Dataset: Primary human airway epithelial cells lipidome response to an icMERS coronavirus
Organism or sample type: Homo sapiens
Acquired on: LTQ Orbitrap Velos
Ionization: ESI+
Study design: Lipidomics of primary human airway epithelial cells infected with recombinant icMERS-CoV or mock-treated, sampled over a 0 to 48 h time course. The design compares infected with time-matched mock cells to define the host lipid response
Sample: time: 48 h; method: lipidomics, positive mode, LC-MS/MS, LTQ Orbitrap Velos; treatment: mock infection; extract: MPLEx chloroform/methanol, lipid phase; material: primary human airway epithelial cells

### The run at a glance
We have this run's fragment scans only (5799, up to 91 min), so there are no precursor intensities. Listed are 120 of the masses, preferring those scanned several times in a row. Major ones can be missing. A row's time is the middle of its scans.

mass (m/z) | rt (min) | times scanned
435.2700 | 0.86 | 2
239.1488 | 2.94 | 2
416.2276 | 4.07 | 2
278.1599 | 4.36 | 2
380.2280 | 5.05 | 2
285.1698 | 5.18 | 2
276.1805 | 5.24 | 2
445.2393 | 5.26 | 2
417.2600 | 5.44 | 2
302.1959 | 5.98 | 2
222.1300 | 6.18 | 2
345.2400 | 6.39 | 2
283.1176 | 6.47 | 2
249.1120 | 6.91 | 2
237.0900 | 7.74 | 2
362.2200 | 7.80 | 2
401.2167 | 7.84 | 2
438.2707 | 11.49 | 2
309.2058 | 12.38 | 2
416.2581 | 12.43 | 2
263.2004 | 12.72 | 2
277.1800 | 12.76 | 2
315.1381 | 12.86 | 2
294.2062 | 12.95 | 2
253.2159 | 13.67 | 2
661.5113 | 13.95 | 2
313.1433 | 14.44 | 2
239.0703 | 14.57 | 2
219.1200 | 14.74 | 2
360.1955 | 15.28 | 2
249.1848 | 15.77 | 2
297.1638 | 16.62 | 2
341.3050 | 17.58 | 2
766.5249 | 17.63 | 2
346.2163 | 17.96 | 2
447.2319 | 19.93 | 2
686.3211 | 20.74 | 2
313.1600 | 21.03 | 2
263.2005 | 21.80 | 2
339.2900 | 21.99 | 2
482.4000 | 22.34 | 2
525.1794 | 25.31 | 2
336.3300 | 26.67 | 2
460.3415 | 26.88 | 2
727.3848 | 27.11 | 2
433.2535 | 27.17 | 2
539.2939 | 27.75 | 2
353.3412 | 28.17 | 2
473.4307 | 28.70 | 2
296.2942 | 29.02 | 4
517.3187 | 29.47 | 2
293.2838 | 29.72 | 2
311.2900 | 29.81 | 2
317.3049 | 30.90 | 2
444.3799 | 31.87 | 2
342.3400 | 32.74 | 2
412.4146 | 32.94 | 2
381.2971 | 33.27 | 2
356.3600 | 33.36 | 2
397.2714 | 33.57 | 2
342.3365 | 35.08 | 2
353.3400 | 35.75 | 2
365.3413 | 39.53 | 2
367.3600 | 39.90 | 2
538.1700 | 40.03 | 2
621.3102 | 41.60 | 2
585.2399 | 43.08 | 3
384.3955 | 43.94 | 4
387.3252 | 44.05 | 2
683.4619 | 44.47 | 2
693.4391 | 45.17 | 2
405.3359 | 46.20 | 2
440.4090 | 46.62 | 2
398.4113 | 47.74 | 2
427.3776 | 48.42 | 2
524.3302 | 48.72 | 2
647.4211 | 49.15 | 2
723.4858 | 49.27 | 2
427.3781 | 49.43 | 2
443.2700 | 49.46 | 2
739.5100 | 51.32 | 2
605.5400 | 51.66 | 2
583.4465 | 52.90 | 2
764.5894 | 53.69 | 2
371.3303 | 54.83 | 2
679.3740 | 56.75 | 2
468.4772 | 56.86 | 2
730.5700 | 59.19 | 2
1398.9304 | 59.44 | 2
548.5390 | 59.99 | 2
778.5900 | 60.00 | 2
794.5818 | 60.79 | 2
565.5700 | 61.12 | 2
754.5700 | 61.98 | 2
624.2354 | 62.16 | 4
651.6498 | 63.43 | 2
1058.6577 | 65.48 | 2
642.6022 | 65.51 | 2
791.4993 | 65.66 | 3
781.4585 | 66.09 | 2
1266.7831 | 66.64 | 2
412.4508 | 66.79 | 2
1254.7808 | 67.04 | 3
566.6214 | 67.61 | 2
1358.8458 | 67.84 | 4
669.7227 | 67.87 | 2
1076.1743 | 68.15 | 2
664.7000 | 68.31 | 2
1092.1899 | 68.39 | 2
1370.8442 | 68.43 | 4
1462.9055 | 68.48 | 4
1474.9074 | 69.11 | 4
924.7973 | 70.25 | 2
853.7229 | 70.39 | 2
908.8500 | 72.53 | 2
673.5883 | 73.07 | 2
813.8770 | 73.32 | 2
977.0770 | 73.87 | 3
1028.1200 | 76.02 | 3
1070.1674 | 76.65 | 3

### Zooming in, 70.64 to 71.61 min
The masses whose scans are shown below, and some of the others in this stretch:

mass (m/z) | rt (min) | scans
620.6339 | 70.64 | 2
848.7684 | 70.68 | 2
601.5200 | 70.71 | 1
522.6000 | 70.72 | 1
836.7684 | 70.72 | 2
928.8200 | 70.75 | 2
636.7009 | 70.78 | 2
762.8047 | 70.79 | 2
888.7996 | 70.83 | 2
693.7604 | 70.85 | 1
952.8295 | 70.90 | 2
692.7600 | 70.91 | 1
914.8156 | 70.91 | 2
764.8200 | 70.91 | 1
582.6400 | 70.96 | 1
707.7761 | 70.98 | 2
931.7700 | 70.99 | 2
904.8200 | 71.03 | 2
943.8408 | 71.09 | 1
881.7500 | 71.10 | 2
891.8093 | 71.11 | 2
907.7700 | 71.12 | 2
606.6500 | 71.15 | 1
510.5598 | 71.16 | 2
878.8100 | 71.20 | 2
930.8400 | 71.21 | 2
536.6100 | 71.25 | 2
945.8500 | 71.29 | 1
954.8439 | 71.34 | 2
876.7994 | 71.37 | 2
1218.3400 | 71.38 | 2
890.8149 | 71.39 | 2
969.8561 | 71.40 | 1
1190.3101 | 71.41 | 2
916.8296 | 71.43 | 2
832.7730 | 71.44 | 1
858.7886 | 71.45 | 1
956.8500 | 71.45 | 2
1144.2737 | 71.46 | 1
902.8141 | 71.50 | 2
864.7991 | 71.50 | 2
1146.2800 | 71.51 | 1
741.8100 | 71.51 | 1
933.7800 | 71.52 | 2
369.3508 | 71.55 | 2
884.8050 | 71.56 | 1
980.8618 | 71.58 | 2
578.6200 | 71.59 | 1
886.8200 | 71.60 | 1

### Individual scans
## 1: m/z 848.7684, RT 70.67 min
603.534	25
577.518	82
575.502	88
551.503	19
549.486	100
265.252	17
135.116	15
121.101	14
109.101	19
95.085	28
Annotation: Level 3: TG 50:2 | C53H98O6 | [M+NH4]+.
Peaks: 95.085 C7H11+ | 109.101 C8H13+ | 121.101 C9H13+ | 135.116 C10H15+ | 265.252 C18H33O+ | 549.486 C35H65O4+ | 551.503 C35H67O4+ | 575.502 C37H67O4+ | 577.518 C37H69O4+ | 603.534 C39H71O4+

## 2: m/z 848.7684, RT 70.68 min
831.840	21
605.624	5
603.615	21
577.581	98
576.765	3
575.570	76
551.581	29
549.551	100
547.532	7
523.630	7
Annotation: Tentative composition C53H102NO6+.

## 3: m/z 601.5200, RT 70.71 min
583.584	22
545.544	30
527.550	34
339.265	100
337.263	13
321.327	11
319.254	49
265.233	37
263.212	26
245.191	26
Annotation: Tentative composition C39H69O4+. A better scan would help confirm this. Much of the strong signal is not assigned to this ion.

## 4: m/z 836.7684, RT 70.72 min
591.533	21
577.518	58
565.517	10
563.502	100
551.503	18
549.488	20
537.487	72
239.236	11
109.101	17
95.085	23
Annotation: Level 3: TG 49:1 | C52H98O6 | [M+NH4]+. Sum composition; the individual chains are not resolved.
Peaks: 95.085 C7H11+ | 109.101 C8H13+ | 239.236 C16H31O+ | 537.487 C34H65O4+ | 549.488 C35H65O4+ | 551.503 C35H67O4+ | 563.502 C36H67O4+ | 565.517 C36H69O4+ | 577.518 C37H69O4+ | 591.533 C38H71O4+

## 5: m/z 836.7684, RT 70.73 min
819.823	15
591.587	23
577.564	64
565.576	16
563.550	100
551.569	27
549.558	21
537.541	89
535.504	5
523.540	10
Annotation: Composition C52H102NO6+; not identified further. A better scan would help confirm this.

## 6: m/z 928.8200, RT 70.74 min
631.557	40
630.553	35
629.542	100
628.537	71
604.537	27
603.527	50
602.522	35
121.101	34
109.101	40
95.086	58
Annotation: Fragments with one fitting formula: 121.101 C9H13+, 109.101 C8H13+, 95.086 C7H11+.

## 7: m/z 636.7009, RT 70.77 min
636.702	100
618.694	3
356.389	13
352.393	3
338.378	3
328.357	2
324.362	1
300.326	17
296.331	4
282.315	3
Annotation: Tentative composition C43H90NO+.
Peaks: 282.315 C19H40N+ | 296.331 C20H42N+ | 300.326 C19H42NO+ | 324.362 C22H46N+ | 328.357 C21H46NO+ | 338.378 C23H48N+ | 352.393 C24H50N+ | 356.389 C23H50NO+ | 636.702 C43H90NO+ (precursor)

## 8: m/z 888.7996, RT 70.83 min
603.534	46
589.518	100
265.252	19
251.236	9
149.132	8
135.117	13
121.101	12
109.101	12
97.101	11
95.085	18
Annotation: Lipid: TG 53:3 (C56H102O6, [M+NH4]+). Only the total of carbons and double bonds is known.
Peaks: 95.085 C7H11+ | 97.101 C7H13+ | 109.101 C8H13+ | 121.101 C9H13+ | 135.117 C10H15+ | 149.132 C11H17+ | 251.236 C17H31O+ | 265.252 C18H33O+ | 589.518 C38H69O4+ | 603.534 C39H71O4+

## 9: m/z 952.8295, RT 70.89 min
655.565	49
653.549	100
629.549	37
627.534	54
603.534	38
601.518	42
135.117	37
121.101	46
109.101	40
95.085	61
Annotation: [M+NH4]+ of TG 58:6, C61H106O6 (rule-based lipid annotation). Sum composition; the individual chains are not resolved.
Peaks: 95.085 C7H11+ | 109.101 C8H13+ | 121.101 C9H13+ | 135.117 C10H15+ | 601.518 C39H69O4+ | 603.534 C39H71O4+ | 627.534 C41H71O4+ | 629.549 C41H73O4+ | 653.549 C43H73O4+ | 655.565 C43H75O4+

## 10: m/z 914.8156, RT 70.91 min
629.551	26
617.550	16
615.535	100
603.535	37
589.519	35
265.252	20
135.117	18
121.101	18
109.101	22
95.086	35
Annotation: triacylglycerol; TG 55:4; C58H104O6; [M+NH4]+.
Peaks: 95.086 C7H11+ | 109.101 C8H13+ | 121.101 C9H13+ | 135.117 C10H15+ | 265.252 C18H33O+ | 589.519 C38H69O4+ | 603.535 C39H71O4+ | 615.535 C40H71O4+ | 617.550 C40H73O4+ | 629.551 C41H73O4+

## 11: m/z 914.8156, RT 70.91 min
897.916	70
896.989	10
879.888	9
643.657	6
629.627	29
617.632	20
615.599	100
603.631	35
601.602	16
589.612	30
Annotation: Tentative composition C58H108NO6+. A better scan would help confirm this.

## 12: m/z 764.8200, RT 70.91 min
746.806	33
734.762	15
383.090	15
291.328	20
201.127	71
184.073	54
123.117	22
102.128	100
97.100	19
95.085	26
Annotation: Fragments with one fitting formula: 123.117 C9H15+, 102.128 C6H16N+, 97.100 C7H13+, 95.085 C7H11+.

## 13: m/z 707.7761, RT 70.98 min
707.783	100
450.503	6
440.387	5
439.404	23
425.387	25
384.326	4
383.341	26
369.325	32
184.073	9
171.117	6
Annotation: Fragments with one fitting formula: 171.117 C13H15+.

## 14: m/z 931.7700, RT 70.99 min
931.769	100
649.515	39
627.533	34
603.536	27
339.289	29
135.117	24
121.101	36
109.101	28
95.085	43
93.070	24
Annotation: Tentative composition C59H104NaO6+.
Peaks: 93.070 C7H9+ | 95.085 C7H11+ | 109.101 C8H13+ | 121.101 C9H13+ | 135.117 C10H15+ | 339.289 C21H39O3+ | 603.536 C39H71O4+ | 931.769 C59H104NaO6+ (precursor)

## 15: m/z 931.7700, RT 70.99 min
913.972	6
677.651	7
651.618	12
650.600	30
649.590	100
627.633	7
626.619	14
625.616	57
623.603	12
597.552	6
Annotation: Tentative composition C59H104NaO6+.
Peaks: 650.600 C45H78O2+•

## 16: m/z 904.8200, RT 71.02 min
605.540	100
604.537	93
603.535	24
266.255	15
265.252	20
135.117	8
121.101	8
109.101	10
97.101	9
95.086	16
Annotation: Tentative composition C57H108NO6+. Class: Glycerolipids. The selected precursor is its M+2 isotope peak.

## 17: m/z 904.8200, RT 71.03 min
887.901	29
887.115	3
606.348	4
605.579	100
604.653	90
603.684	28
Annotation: Tentative composition C57H108NO6+. The selected precursor is its M+2 isotope peak.

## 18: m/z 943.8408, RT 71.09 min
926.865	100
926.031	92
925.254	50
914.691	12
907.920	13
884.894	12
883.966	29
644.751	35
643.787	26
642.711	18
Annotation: Tentative composition C59H111N2O6+. This ion alone may not settle the call. Much of the strong signal is not assigned to this ion.

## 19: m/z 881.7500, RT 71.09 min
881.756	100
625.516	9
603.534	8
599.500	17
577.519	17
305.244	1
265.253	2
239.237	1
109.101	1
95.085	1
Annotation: Ion C55H102NaO6+, likely [M+Na]+ of C55H102O6; structure open.
Peaks: 95.085 C7H11+ | 109.101 C8H13+ | 265.253 C18H33O+ | 305.244 C18H34NaO2+ | 625.516 C39H70NaO4+ | 881.756 C55H102NaO6+ (precursor)

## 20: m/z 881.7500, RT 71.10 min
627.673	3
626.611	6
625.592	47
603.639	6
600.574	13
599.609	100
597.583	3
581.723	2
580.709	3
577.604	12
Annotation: Ion C55H102NaO6+, likely [M+Na]+ of C55H102O6; structure open. A better scan would help confirm this.

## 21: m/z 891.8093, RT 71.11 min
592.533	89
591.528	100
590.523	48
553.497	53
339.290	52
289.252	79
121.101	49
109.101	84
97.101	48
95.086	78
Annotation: Tentative composition C55H107N2O6+.
Peaks: 95.086 C7H11+ | 97.101 C7H13+ | 109.101 C8H13+ | 121.101 C9H13+ | 289.252 C20H33O+ | 339.290 C21H39O3+ | 591.528 C33H71N2O6+

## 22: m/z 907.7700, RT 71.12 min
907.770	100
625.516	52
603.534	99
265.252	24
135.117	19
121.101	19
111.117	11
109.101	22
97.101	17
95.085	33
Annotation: Level 3: C57H104O6 | [M+Na]+ | TG 54:3 or isomer. Only the total of carbons and double bonds is known.
Peaks: 95.085 C7H11+ | 97.101 C7H13+ | 109.101 C8H13+ | 111.117 C8H15+ | 121.101 C9H13+ | 135.117 C10H15+ | 265.252 C18H33O+ | 907.770 C57H104NaO6+ (precursor)

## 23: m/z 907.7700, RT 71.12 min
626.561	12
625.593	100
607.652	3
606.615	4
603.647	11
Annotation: Ion C57H104NaO6+, likely [M+Na]+ of C57H104O6; structure open. Class: Glycerolipids. A better scan would help confirm this.
Peaks: 625.593 C43H77O2+

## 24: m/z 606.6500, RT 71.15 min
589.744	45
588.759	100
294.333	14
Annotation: Likely inorganic or metal-containing ion.

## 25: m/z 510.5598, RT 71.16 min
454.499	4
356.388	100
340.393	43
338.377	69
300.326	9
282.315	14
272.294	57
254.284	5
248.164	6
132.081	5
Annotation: Ion C34H72NO+, likely [M]+ of C34H72NO; structure open.
Peaks: 254.284 C17H36N+ | 272.294 C17H38NO+ | 282.315 C19H40N+ | 300.326 C19H42NO+ | 338.377 C23H48N+ | 340.393 C23H50N+ | 356.388 C23H50NO+
Candidates for C34H72NO [M]+, with the chance of each: CCCCCCCCCCCCCCCCC[N+](CCO)(CCCC)CCCCCCCCCCC (in silico): 14% | none of these: 86%

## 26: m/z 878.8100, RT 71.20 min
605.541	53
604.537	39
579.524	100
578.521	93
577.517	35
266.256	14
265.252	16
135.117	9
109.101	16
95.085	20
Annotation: Tentative composition C55H106NO6+. The selected precursor is its M+2 isotope peak.

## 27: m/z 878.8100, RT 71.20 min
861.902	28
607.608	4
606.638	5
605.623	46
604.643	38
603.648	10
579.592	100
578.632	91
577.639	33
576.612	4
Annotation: Tentative composition C55H106NO6+. The selected precursor is its M+2 isotope peak.

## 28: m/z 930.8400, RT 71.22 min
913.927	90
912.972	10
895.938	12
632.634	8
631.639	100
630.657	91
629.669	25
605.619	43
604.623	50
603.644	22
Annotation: Tentative composition C59H110NO6+. The selected precursor is its M+2 isotope peak.

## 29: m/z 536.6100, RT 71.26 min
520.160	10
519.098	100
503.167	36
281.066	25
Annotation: Tentative composition C37H78N+. A better scan would help confirm this.

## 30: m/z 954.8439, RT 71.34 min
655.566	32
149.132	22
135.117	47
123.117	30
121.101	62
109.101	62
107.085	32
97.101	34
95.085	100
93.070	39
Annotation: Level 3: TG 58:5 | C61H108O6 | [M+NH4]+. Only the total of carbons and double bonds is known.
Peaks: 93.070 C7H9+ | 95.085 C7H11+ | 97.101 C7H13+ | 107.085 C8H11+ | 109.101 C8H13+ | 121.101 C9H13+ | 123.117 C9H15+ | 135.117 C10H15+ | 149.132 C11H17+ | 655.566 C43H75O4+

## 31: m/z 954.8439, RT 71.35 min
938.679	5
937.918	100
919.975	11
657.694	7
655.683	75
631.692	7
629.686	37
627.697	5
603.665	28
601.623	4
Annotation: Composition C61H112NO6+; not identified further. A better scan would help confirm this.

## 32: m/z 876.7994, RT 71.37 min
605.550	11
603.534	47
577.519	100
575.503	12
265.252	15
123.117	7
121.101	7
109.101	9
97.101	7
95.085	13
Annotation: triacylglycerol; TG 52:2; C55H102O6; [M+NH4]+. Sum composition; the individual chains are not resolved.
Peaks: 95.085 C7H11+ | 97.101 C7H13+ | 109.101 C8H13+ | 121.101 C9H13+ | 123.117 C9H15+ | 265.252 C18H33O+ | 575.503 C37H67O4+ | 577.519 C37H69O4+ | 603.534 C39H71O4+ | 605.550 C39H73O4+

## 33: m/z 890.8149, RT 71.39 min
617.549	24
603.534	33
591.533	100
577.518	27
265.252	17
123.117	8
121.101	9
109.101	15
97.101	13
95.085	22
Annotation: triacylglycerol; TG 53:2; C56H104O6; [M+NH4]+.
Peaks: 95.085 C7H11+ | 97.101 C7H13+ | 109.101 C8H13+ | 121.101 C9H13+ | 123.117 C9H15+ | 265.252 C18H33O+ | 577.518 C37H69O4+ | 591.533 C38H71O4+ | 603.534 C39H71O4+ | 617.549 C40H73O4+

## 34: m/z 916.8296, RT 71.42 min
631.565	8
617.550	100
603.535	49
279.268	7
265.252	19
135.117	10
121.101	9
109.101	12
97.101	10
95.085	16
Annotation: triacylglycerol; TG 55:3; C58H106O6; [M+NH4]+.
Peaks: 95.085 C7H11+ | 97.101 C7H13+ | 109.101 C8H13+ | 121.101 C9H13+ | 135.117 C10H15+ | 265.252 C18H33O+ | 279.268 C19H35O+ | 603.535 C39H71O4+ | 617.550 C40H73O4+ | 631.565 C41H75O4+

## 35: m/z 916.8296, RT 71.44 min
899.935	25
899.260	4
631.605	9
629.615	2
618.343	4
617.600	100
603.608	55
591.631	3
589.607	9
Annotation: Tentative composition C58H110NO6+.

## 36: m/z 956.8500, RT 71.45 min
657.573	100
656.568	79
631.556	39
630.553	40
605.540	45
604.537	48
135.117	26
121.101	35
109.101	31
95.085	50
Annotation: Fragments with one fitting formula: 135.117 C10H15+, 121.101 C9H13+, 109.101 C8H13+, 95.085 C7H11+.

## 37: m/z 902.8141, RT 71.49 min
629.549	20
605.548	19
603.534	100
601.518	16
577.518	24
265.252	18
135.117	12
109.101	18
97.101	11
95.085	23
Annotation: [M+NH4]+ of TG 54:3, C57H104O6 (rule-based lipid annotation).
Peaks: 95.085 C7H11+ | 97.101 C7H13+ | 109.101 C8H13+ | 135.117 C10H15+ | 265.252 C18H33O+ | 577.518 C37H69O4+ | 601.518 C39H69O4+ | 603.534 C39H71O4+ | 605.548 C39H73O4+ | 629.549 C41H73O4+

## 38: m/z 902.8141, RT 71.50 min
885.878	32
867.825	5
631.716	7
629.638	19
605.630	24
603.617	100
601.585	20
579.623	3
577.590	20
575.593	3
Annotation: Composition C57H108NO6+; not identified further. A better scan would help confirm this.

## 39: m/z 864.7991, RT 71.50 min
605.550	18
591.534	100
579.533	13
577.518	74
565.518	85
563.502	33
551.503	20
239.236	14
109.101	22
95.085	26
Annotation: Lipid: TG 51:1 (C54H102O6, [M+NH4]+).
Peaks: 95.085 C7H11+ | 109.101 C8H13+ | 239.236 C16H31O+ | 551.503 C35H67O4+ | 563.502 C36H67O4+ | 565.518 C36H69O4+ | 577.518 C37H69O4+ | 579.533 C37H71O4+ | 591.534 C38H71O4+ | 605.550 C39H73O4+

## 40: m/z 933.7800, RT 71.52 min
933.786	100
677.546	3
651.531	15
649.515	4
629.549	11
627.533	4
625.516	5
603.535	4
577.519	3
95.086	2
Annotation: Tentative composition C59H106NaO6+.
Peaks: 95.086 C7H11+ | 603.535 C39H71O4+ | 649.515 C41H70NaO4+ | 677.546 C43H74NaO4+ | 933.786 C59H106NaO6+ (precursor)

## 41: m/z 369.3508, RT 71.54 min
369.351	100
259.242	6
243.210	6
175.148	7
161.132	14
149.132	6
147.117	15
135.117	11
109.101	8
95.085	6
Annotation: Composition C27H45+; not identified further. Class: Steroids and steroid derivatives.
Peaks: 95.085 C7H11+ | 109.101 C8H13+ | 135.117 C10H15+ | 147.117 C11H15+ | 149.132 C11H17+ | 161.132 C12H17+ | 175.148 C13H19+ | 243.210 C18H27+ | 259.242 C19H31+ | 369.351 C27H45+ (precursor)

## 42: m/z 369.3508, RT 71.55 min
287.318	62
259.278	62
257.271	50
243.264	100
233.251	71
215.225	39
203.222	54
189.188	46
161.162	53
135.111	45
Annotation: Composition C27H45+; not identified further. A better scan would help confirm this. Much of the strong signal is not assigned to this ion.

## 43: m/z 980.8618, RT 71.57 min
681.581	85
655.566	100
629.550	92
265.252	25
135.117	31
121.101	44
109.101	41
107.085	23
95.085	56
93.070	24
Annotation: [M+NH4]+ of TG 60:6, C63H110O6 (rule-based lipid annotation).
Peaks: 93.070 C7H9+ | 95.085 C7H11+ | 107.085 C8H11+ | 109.101 C8H13+ | 121.101 C9H13+ | 135.117 C10H15+ | 265.252 C18H33O+ | 629.550 C41H73O4+ | 655.566 C43H75O4+ | 681.581 C45H77O4+

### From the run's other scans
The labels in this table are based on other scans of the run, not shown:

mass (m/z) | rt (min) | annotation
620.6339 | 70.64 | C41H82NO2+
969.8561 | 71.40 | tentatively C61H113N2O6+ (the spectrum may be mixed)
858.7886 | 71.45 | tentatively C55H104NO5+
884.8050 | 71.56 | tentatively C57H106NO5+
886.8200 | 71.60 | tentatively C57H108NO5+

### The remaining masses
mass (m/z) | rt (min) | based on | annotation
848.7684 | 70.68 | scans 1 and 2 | TG 50:2, C53H98O6 [M+NH4]+
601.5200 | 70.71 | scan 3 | tentatively C39H69O4+ (the spectrum may be mixed)
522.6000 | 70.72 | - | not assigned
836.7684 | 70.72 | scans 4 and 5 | TG 49:1, C52H98O6 [M+NH4]+
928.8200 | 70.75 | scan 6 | not assigned
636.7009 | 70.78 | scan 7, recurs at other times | tentatively C43H90NO+ (perhaps background, or a peak's tail)
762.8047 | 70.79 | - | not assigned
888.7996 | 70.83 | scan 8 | TG 53:3, C56H102O6 [M+NH4]+
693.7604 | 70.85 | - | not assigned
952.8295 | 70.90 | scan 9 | TG 58:6, C61H106O6 [M+NH4]+
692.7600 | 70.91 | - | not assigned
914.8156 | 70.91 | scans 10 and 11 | TG 55:4, C58H104O6 [M+NH4]+
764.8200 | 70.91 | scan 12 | not assigned
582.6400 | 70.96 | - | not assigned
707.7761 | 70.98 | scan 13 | not assigned
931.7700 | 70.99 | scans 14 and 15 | tentatively C59H104NaO6+
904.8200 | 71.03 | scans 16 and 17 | perhaps an isotope peak of C57H108NO6+
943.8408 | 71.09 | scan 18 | tentatively C59H111N2O6+ (the spectrum may be mixed)
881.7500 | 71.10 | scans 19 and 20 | probably C55H102O6 [M+Na]+
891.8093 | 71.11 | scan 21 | tentatively C55H107N2O6+
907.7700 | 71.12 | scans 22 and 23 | tentatively TG 54:3 or an isomer, C57H104O6 [M+Na]+
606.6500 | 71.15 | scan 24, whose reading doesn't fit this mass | not assigned
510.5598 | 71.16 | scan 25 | probably C34H72NO [M]+
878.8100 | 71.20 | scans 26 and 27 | perhaps an isotope peak of C55H106NO6+
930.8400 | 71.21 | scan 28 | perhaps an isotope peak of C59H110NO6+
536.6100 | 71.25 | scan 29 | tentatively C37H78N+
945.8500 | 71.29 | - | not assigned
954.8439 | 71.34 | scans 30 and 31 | TG 58:5, C61H108O6 [M+NH4]+
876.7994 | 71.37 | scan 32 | TG 52:2, C55H102O6 [M+NH4]+
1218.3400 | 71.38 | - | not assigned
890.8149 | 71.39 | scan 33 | TG 53:2, C56H104O6 [M+NH4]+
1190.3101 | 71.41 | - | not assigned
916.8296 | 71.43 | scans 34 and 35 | TG 55:3, C58H106O6 [M+NH4]+
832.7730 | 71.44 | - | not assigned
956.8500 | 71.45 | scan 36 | not assigned
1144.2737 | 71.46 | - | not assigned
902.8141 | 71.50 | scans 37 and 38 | TG 54:3, C57H104O6 [M+NH4]+
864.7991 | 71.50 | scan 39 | TG 51:1, C54H102O6 [M+NH4]+
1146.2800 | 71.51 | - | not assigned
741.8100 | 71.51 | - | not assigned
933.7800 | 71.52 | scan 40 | tentatively C59H106NaO6+
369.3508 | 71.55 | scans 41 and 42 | C27H45+
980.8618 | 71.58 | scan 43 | TG 60:6, C63H110O6 [M+NH4]+
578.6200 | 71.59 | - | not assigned